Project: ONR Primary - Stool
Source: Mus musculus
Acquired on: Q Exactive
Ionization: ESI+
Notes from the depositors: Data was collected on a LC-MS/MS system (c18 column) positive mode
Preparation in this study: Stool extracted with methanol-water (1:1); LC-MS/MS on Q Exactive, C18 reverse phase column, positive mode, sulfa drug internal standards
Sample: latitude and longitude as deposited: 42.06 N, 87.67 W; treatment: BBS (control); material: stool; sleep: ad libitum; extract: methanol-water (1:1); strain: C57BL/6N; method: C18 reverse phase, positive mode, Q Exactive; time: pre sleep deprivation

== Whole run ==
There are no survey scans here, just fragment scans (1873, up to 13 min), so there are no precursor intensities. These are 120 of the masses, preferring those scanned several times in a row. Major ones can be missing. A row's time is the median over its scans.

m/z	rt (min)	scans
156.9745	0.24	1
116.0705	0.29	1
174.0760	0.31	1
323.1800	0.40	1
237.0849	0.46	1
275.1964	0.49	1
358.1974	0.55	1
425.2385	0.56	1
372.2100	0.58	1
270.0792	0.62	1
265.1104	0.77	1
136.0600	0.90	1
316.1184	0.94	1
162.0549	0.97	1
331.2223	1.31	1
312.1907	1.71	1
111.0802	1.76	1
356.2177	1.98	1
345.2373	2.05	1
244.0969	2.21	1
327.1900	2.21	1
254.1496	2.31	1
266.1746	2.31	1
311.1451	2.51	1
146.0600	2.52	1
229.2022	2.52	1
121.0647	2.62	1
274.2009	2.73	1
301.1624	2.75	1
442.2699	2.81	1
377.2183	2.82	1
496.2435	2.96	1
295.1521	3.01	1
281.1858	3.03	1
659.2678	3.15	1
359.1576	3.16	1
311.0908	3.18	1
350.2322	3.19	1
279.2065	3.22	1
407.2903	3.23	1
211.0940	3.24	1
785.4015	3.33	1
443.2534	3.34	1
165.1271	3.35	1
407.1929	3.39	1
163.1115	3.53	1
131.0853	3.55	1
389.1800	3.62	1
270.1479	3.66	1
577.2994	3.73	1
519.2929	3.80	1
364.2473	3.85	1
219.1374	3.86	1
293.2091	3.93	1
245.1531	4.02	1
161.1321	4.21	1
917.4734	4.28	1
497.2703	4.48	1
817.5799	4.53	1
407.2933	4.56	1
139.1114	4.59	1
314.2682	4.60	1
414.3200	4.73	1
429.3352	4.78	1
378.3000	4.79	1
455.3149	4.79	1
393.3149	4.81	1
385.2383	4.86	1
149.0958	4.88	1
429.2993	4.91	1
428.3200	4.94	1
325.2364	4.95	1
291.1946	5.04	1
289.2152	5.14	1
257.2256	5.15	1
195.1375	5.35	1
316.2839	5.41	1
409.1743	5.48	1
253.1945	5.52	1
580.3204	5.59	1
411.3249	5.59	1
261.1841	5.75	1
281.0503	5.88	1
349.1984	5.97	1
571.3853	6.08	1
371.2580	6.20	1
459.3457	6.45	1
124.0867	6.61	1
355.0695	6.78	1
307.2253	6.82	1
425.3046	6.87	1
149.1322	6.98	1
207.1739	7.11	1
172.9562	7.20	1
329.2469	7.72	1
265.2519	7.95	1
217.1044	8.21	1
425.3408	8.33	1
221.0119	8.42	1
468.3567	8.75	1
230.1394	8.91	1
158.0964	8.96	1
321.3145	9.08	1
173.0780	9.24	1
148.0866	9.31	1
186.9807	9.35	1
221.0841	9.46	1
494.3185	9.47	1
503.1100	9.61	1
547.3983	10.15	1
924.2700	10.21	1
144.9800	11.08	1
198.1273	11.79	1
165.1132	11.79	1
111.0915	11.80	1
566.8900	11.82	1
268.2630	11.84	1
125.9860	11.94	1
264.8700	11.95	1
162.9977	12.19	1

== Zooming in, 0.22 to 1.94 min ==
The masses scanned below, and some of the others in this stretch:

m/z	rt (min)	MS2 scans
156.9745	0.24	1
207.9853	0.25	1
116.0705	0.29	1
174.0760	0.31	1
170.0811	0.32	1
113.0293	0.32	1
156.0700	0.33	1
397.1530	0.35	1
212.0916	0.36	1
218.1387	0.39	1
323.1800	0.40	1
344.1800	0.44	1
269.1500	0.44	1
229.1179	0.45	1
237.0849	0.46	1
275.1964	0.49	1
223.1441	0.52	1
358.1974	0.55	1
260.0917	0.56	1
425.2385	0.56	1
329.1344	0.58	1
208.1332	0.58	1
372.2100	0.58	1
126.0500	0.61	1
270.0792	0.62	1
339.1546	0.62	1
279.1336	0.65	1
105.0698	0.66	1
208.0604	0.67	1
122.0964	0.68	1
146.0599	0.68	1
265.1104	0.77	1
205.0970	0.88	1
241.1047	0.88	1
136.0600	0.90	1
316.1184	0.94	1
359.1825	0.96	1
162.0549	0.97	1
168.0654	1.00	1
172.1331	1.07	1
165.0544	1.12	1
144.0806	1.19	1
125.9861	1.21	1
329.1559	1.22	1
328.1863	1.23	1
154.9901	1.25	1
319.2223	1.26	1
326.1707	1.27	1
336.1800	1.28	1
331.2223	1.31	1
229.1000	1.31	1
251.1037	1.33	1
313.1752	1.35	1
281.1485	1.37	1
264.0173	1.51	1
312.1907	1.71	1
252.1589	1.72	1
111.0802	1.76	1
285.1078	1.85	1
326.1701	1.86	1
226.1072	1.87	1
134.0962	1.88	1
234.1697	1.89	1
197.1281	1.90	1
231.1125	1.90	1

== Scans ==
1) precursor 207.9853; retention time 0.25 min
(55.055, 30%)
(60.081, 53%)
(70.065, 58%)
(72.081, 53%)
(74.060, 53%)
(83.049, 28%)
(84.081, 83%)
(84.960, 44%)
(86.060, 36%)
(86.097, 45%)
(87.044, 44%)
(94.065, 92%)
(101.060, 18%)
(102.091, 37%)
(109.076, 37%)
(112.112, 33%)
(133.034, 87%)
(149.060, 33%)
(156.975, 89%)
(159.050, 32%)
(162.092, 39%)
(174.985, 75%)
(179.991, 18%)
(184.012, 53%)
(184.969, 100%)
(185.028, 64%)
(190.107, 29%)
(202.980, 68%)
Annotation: Losses from the precursor: CO to 179.991.

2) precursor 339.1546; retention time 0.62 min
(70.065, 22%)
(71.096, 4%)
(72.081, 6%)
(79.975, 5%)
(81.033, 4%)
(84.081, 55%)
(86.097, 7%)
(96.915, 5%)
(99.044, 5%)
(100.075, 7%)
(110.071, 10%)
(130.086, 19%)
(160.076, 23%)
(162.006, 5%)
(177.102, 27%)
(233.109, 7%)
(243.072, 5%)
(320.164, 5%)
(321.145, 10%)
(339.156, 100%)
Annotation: Likely formula C16H22N2O6 ([M+H]+, ion C16H23N2O6+).
Peak assignments:
- 70.065 C4H8N+
- 72.081 C4H10N+
- 81.033 C5H5O+
- 84.081 C5H10N+
- 86.097 C5H12N+
- 99.044 C5H7O2+
- 100.075 C5H10NO+
- 130.086 C6H12NO2+
- 160.076 C10H10NO+
- 177.102 C10H13N2O+
- 321.145 C16H21N2O5+ (loss of H2O)
- 339.156 C16H23N2O6+ precursor

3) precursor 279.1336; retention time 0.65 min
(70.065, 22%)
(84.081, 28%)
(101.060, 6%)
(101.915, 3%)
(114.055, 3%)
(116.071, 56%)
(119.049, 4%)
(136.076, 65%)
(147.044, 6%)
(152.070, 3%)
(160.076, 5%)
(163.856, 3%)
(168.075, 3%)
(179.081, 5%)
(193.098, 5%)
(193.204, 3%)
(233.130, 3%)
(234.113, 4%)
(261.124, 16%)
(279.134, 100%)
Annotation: Likely formula C14H18N2O4 ([M+H]+, ion C14H19N2O4+). Likely class: Carboxylic acids and derivatives.
Peak assignments:
- 70.065 C4H8N+
- 84.081 C5H10N+
- 101.060 C5H9O2+
- 114.055 C5H8NO2+
- 116.071 C5H10NO2+
- 119.049 C8H7O+
- 136.076 C8H10NO+
- 147.044 C9H7O2+
- 152.070 C8H10NO2+
- 160.076 C10H10NO+
- 179.081 C9H11N2O2+
- 234.113 C13H16NO3+ (loss of CH3NO)
- 261.124 C14H17N2O3+ (loss of H2O)
- 279.134 C14H19N2O4+ precursor

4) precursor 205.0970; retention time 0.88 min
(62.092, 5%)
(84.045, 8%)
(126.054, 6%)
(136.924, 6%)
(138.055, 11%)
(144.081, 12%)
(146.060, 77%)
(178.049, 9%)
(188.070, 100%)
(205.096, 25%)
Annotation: Ion formula C11H13N2O2+; adduct and structure open. Likely class: Indoles and derivatives.
Peak assignments:
- 84.045 C4H6NO+
- 126.054 C6H8NO2+ (loss of C5H5N)
- 138.055 C7H8NO2+ (loss of C4H5N)
- 144.081 C10H10N+ (loss of CH3NO2)
- 146.060 C9H8NO+ (loss of C2H5NO)
- 188.070 C11H10NO2+ (loss of NH3)
- 205.096 C11H13N2O2+ precursor

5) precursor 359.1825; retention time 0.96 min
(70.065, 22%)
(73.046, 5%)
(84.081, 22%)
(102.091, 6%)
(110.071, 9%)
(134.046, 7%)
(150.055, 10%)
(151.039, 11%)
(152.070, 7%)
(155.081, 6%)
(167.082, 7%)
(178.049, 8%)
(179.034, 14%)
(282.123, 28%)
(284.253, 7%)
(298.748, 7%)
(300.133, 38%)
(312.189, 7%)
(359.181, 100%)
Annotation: Fragments with one fitting formula: 155.081 C7H11N2O2+, 134.046 C5H4N5+, 110.071 C5H8N3+, 84.081 C5H10N+, 70.065 C4H8N+.

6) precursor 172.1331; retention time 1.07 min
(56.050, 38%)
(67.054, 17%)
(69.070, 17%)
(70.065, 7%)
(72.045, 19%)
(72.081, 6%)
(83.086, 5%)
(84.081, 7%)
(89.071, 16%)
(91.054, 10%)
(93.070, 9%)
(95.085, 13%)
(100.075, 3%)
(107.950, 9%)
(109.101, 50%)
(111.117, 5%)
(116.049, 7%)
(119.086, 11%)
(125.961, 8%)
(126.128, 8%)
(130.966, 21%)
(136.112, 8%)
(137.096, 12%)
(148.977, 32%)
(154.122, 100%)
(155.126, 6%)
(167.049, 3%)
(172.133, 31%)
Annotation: Ion formula C9H18NO2+; adduct and structure open.
Peak assignments:
- 56.050 C3H6N+
- 67.054 C5H7+
- 69.070 C5H9+
- 70.065 C4H8N+
- 72.045 C3H6NO+
- 72.081 C4H10N+
- 83.086 C6H11+ (loss of C3H7NO2)
- 84.081 C5H10N+ (loss of C4H8O2)
- 91.054 C7H7+
- 93.070 C7H9+
- 95.085 C7H11+ (loss of C2H7NO2)
- 109.101 C8H13+ (loss of CH5NO2)
- 111.117 C8H15+ (loss of CH3NO2)
- 119.086 C9H11+ (loss of 2 H2O + NH3)
- 126.128 C8H16N+ (loss of CH2O2)
- 136.112 C9H14N+ (loss of 2 H2O)
- 137.096 C9H13O+ (loss of H2O + NH3)
- 154.122 C9H16NO+ (loss of H2O)
- 172.133 C9H18NO2+ precursor

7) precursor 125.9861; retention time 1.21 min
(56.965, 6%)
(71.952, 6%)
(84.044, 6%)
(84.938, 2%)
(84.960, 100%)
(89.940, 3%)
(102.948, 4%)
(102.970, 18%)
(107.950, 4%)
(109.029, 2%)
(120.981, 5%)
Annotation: Reads as calcium adduct ion (CaC3H4NO2+).

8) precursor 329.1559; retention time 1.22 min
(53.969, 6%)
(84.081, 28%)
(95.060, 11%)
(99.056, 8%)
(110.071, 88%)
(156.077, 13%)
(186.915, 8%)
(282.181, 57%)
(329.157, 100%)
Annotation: Fragments with one fitting formula: 156.077 C6H10N3O2+, 110.071 C5H8N3+, 95.060 C5H7N2+, 84.081 C5H10N+.

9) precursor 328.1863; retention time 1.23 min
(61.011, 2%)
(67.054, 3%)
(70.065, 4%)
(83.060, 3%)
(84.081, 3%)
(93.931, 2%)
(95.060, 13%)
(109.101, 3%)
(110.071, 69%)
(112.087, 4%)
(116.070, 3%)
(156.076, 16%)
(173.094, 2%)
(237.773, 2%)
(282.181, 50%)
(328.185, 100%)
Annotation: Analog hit: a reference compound | CCCCCCCCC(=O)NC(Cc1c[nH]cn1)C(=O)O | [M+H]+ | delta +31.9898 | +O2. That gives C15H25N3O5 ([M+H]+). Probably two more oxygens; the site is not known. The scaffold is a hypothesis.
Peak assignments:
- 70.065 C4H8N+
- 83.060 C4H7N2+
- 84.081 C5H10N+
- 95.060 C5H7N2+
- 110.071 C5H8N3+
- 112.087 C5H10N3+
- 116.070 C5H10NO2+
- 156.076 C6H10N3O2+
- 282.181 C14H24N3O3+ (loss of CH2O2)
- 328.185 C15H26N3O5+ precursor

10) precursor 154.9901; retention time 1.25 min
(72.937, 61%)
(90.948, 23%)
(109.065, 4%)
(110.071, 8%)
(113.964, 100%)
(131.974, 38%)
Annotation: Likely inorganic or metal-containing ion.

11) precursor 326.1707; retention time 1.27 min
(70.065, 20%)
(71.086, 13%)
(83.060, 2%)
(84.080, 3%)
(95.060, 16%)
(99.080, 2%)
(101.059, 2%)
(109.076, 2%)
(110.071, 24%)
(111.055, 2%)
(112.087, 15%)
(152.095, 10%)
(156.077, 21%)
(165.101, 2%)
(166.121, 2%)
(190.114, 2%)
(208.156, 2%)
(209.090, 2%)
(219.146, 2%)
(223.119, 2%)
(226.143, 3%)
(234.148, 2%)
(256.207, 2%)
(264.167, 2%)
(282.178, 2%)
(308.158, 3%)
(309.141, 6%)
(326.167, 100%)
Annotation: Tentative formulas, best first: C15H24N3O5+, score 0.85. Top candidate: [M+H]+ of C15H23N3O5. If C15H24N3O5+: assigned product ions: 234.148 C14H20NO2+, 226.143 C12H20NO3+, 156.077 C6H10N3O2+, 112.087 C5H10N3+, 111.055 C5H7N2O+, 110.071 C5H8N3+, 109.076 C6H9N2+, 101.059 C5H9O2+, 99.080 C6H11O+, 95.060 C5H7N2+, 84.080 C5H10N+, 83.060 C4H7N2+, 71.086 C5H11+, 70.065 C4H8N+.

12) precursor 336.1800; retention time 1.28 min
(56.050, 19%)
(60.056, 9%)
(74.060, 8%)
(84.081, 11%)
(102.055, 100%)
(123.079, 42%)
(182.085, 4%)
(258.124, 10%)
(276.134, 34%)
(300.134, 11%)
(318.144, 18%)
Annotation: Fragments with one fitting formula: 102.055 C4H8NO2+, 84.081 C5H10N+, 74.060 C3H8NO+, 56.050 C3H6N+.

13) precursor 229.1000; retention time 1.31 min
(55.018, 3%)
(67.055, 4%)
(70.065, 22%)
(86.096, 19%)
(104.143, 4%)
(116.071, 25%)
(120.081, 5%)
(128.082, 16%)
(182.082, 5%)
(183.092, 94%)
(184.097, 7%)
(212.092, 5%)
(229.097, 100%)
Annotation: Fragments with one fitting formula: 120.081 C8H10N+, 116.071 C5H10NO2+, 86.096 C5H12N+, 70.065 C4H8N+.

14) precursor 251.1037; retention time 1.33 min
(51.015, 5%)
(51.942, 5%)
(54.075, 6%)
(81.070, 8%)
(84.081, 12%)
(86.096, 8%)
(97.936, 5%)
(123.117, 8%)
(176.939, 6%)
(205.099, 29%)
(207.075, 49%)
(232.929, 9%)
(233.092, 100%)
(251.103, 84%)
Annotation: Likely formula C12H14N2O4 ([M+H]+, ion C12H15N2O4+).
Peak assignments:
- 81.070 C6H9+
- 84.081 C5H10N+
- 123.117 C9H15+
- 207.075 C10H11N2O3+ (loss of C2H4O)
- 233.092 C12H13N2O3+ (loss of H2O)
- 251.103 C12H15N2O4+ precursor

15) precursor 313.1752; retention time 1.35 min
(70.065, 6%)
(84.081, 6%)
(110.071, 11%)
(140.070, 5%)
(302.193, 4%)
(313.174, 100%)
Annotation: Tentative composition C15H25N2O5+. This ion alone may not settle the call.
Peak assignments:
- 70.065 C4H8N+
- 84.081 C5H10N+
- 140.070 C7H10NO2+
- 313.174 C15H25N2O5+ precursor

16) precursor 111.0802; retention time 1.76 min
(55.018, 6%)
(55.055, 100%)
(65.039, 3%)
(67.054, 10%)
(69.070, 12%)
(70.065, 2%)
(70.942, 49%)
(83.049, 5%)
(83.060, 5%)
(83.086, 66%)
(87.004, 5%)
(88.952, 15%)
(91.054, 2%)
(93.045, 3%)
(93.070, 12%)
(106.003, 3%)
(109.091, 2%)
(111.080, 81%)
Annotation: Ion formula C7H11O+; adduct and structure open.
Peak assignments:
- 55.018 C3H3O+ (loss of C4H8)
- 55.055 C4H7+ (loss of C3H4O)
- 67.054 C5H7+ (loss of C2H4O)
- 69.070 C5H9+ (loss of C2H2O)
- 83.049 C5H7O+ (loss of C2H4)
- 83.086 C6H11+ (loss of CO)
- 93.070 C7H9+ (loss of H2O)
- 111.080 C7H11O+ precursor

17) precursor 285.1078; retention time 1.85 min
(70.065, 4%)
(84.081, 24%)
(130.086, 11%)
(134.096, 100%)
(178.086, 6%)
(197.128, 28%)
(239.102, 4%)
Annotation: Best formula C12H16N2O6 as [M+H]+; not identified further.
Peak assignments:
- 84.081 C5H10N+
- 130.086 C6H12NO2+
- 134.096 C9H12N+
- 178.086 C10H12NO2+
- 197.128 C10H17N2O2+ (loss of C2O4)

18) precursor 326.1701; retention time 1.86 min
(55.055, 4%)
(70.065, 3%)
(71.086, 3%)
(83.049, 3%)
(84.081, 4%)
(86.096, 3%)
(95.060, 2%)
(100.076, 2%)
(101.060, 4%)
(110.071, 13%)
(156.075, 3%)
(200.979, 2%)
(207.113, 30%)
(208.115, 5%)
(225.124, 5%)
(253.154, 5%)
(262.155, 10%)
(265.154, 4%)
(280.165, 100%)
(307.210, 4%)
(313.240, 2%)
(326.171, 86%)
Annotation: Likely formula C15H23N3O5 ([M+H]+, ion C15H24N3O5+).
Possible structures for C15H23N3O5 [M+H]+ (probability):
- O=C(O)CCCCCCCC(=O)NC(Cc1cnc[nH]1)C(=O)O (in silico) 0.15
- other 0.85
Peak assignments:
- 55.055 C4H7+
- 101.060 C5H9O2+
- 110.071 C5H8N3+
- 207.113 C11H15N2O2+
- 253.154 C13H21N2O3+ (loss of C2H3NO2)
- 262.155 C14H20N3O2+ (loss of CH2O2 + H2O)
- 280.165 C14H22N3O3+ (loss of CH2O2)
- 326.171 C15H24N3O5+ precursor

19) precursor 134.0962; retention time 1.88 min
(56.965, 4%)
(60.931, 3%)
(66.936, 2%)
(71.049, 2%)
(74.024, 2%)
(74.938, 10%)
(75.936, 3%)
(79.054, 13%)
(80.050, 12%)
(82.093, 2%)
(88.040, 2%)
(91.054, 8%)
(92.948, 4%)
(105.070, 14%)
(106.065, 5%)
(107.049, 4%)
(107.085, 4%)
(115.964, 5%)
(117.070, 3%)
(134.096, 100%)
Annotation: Ion formula C9H12N+; adduct and structure open. Possibly formed in the source.
Peak assignments:
- 79.054 C6H7+ (loss of C3H5N)
- 80.050 C5H6N+ (loss of C4H6)
- 91.054 C7H7+ (loss of C2H5N)
- 105.070 C8H9+ (loss of CH3N)
- 106.065 C7H8N+ (loss of C2H4)
- 107.085 C8H11+ (loss of HCN)
- 117.070 C9H9+ (loss of NH3)
- 134.096 C9H12N+ precursor

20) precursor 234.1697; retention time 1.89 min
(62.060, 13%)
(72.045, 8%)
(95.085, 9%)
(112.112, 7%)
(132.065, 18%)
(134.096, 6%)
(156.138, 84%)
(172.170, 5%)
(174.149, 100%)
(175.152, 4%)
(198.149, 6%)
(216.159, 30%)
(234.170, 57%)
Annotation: Likely formula C11H23NO4 ([M+H]+, ion C11H24NO4+).
Possible structures for C11H23NO4 [M+H]+ (probability):
- CCCCCC(O)C(CC(=O)O)NCCO (in silico) 0.10
- other 0.90
Peak assignments:
- 62.060 C2H8NO+
- 72.045 C3H6NO+
- 95.085 C7H11+
- 112.112 C7H14N+
- 132.065 C5H10NO3+
- 134.096 C9H12N+
- 156.138 C9H18NO+ (loss of C2H6O3)
- 172.170 C10H22NO+ (loss of CH2O3)
- 174.149 C9H20NO2+ (loss of C2H4O2)
- 198.149 C11H20NO2+ (loss of 2 H2O)
- 216.159 C11H22NO3+ (loss of H2O)
- 234.170 C11H24NO4+ precursor

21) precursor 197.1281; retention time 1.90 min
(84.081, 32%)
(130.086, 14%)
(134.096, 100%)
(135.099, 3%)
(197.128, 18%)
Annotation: Ion formula C10H17N2O2+; adduct and structure open. Likely class: Carboxylic acids and derivatives.
Peak assignments:
- 84.081 C5H10N+
- 130.086 C6H12NO2+ (loss of C4H5N)
- 134.096 C9H12N+ (loss of CH5NO2)
- 197.128 C10H17N2O2+ precursor

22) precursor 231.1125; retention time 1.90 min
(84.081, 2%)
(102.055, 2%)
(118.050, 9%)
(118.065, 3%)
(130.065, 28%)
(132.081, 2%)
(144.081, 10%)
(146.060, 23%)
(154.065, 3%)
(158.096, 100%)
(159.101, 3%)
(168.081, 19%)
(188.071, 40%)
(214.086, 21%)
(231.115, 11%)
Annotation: Neutral formula C13H14N2O2 ([M+H]+); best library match Tetrahydroharman-3-carboxylic acid, SMILES CC1NC(C(=O)O)Cc2c1[nH]c1ccccc21. Compound class: Alkaloids and derivatives > Harmala alkaloids.
Peak assignments:
- 118.065 C8H8N+
- 130.065 C9H8N+ indolylmethyl (quinolinium)
- 144.081 C10H10N+ (loss of C3H5NO2)
- 146.060 C9H8NO+ (loss of C4H7NO)
- 154.065 C11H8N+ (loss of C2H7NO2)
- 158.096 C11H12N+ (loss of C2H3NO2)
- 168.081 C12H10N+ (loss of CH5NO2)
- 188.071 C11H10NO2+ (loss of C2H5N)
- 214.086 C13H12NO2+ (loss of NH3)
- 231.115 C13H15N2O2+ precursor

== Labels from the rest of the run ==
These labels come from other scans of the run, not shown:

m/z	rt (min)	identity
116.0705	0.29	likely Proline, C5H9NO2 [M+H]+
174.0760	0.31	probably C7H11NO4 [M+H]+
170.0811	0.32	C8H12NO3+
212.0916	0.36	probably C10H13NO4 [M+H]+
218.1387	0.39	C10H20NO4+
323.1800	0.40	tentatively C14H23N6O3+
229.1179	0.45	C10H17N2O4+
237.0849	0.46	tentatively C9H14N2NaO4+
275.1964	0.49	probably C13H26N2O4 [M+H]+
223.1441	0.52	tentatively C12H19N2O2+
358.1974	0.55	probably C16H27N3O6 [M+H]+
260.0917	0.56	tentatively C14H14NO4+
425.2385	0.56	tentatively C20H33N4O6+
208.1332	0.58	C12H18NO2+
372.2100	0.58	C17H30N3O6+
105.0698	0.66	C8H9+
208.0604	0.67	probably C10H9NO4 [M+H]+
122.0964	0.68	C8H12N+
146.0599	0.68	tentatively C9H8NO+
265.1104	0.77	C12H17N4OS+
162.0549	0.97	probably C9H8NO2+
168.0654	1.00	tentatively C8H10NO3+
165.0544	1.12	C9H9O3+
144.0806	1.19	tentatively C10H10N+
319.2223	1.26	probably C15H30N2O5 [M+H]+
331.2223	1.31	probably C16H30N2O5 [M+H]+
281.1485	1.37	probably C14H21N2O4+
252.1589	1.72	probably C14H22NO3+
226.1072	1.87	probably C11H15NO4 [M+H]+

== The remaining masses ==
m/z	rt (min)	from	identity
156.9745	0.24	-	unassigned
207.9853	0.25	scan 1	unassigned
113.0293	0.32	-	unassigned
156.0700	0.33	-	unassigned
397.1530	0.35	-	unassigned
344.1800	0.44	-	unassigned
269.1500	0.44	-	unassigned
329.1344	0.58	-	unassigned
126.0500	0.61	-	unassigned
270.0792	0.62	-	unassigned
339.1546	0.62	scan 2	probably C16H22N2O6 [M+H]+
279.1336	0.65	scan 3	probably C14H18N2O4 [M+H]+
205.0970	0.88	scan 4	C11H13N2O2+
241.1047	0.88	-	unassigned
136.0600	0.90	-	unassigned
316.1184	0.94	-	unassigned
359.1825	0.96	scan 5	unassigned
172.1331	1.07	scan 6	C9H18NO2+
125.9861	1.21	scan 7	probably a calcium adduct ion
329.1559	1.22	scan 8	unassigned
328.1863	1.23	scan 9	probably C15H25N3O5 [M+H]+
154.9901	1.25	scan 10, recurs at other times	probably an inorganic or metal-containing ion (perhaps background, or a peak's tail)
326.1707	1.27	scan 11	unassigned
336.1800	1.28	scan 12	unassigned
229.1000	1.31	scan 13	unassigned
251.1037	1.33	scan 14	probably C12H14N2O4 [M+H]+
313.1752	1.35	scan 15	tentatively C15H25N2O5+
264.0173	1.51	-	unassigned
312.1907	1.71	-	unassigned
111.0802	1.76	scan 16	C7H11O+
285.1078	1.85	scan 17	probably C12H16N2O6 [M+H]+
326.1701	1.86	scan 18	probably C15H23N3O5 [M+H]+
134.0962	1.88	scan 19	C9H12N+
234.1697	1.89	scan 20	probably C11H23NO4 [M+H]+
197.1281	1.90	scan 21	C10H17N2O2+
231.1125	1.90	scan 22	putatively Tetrahydroharman-3-carboxylic acid, C13H14N2O2 [M+H]+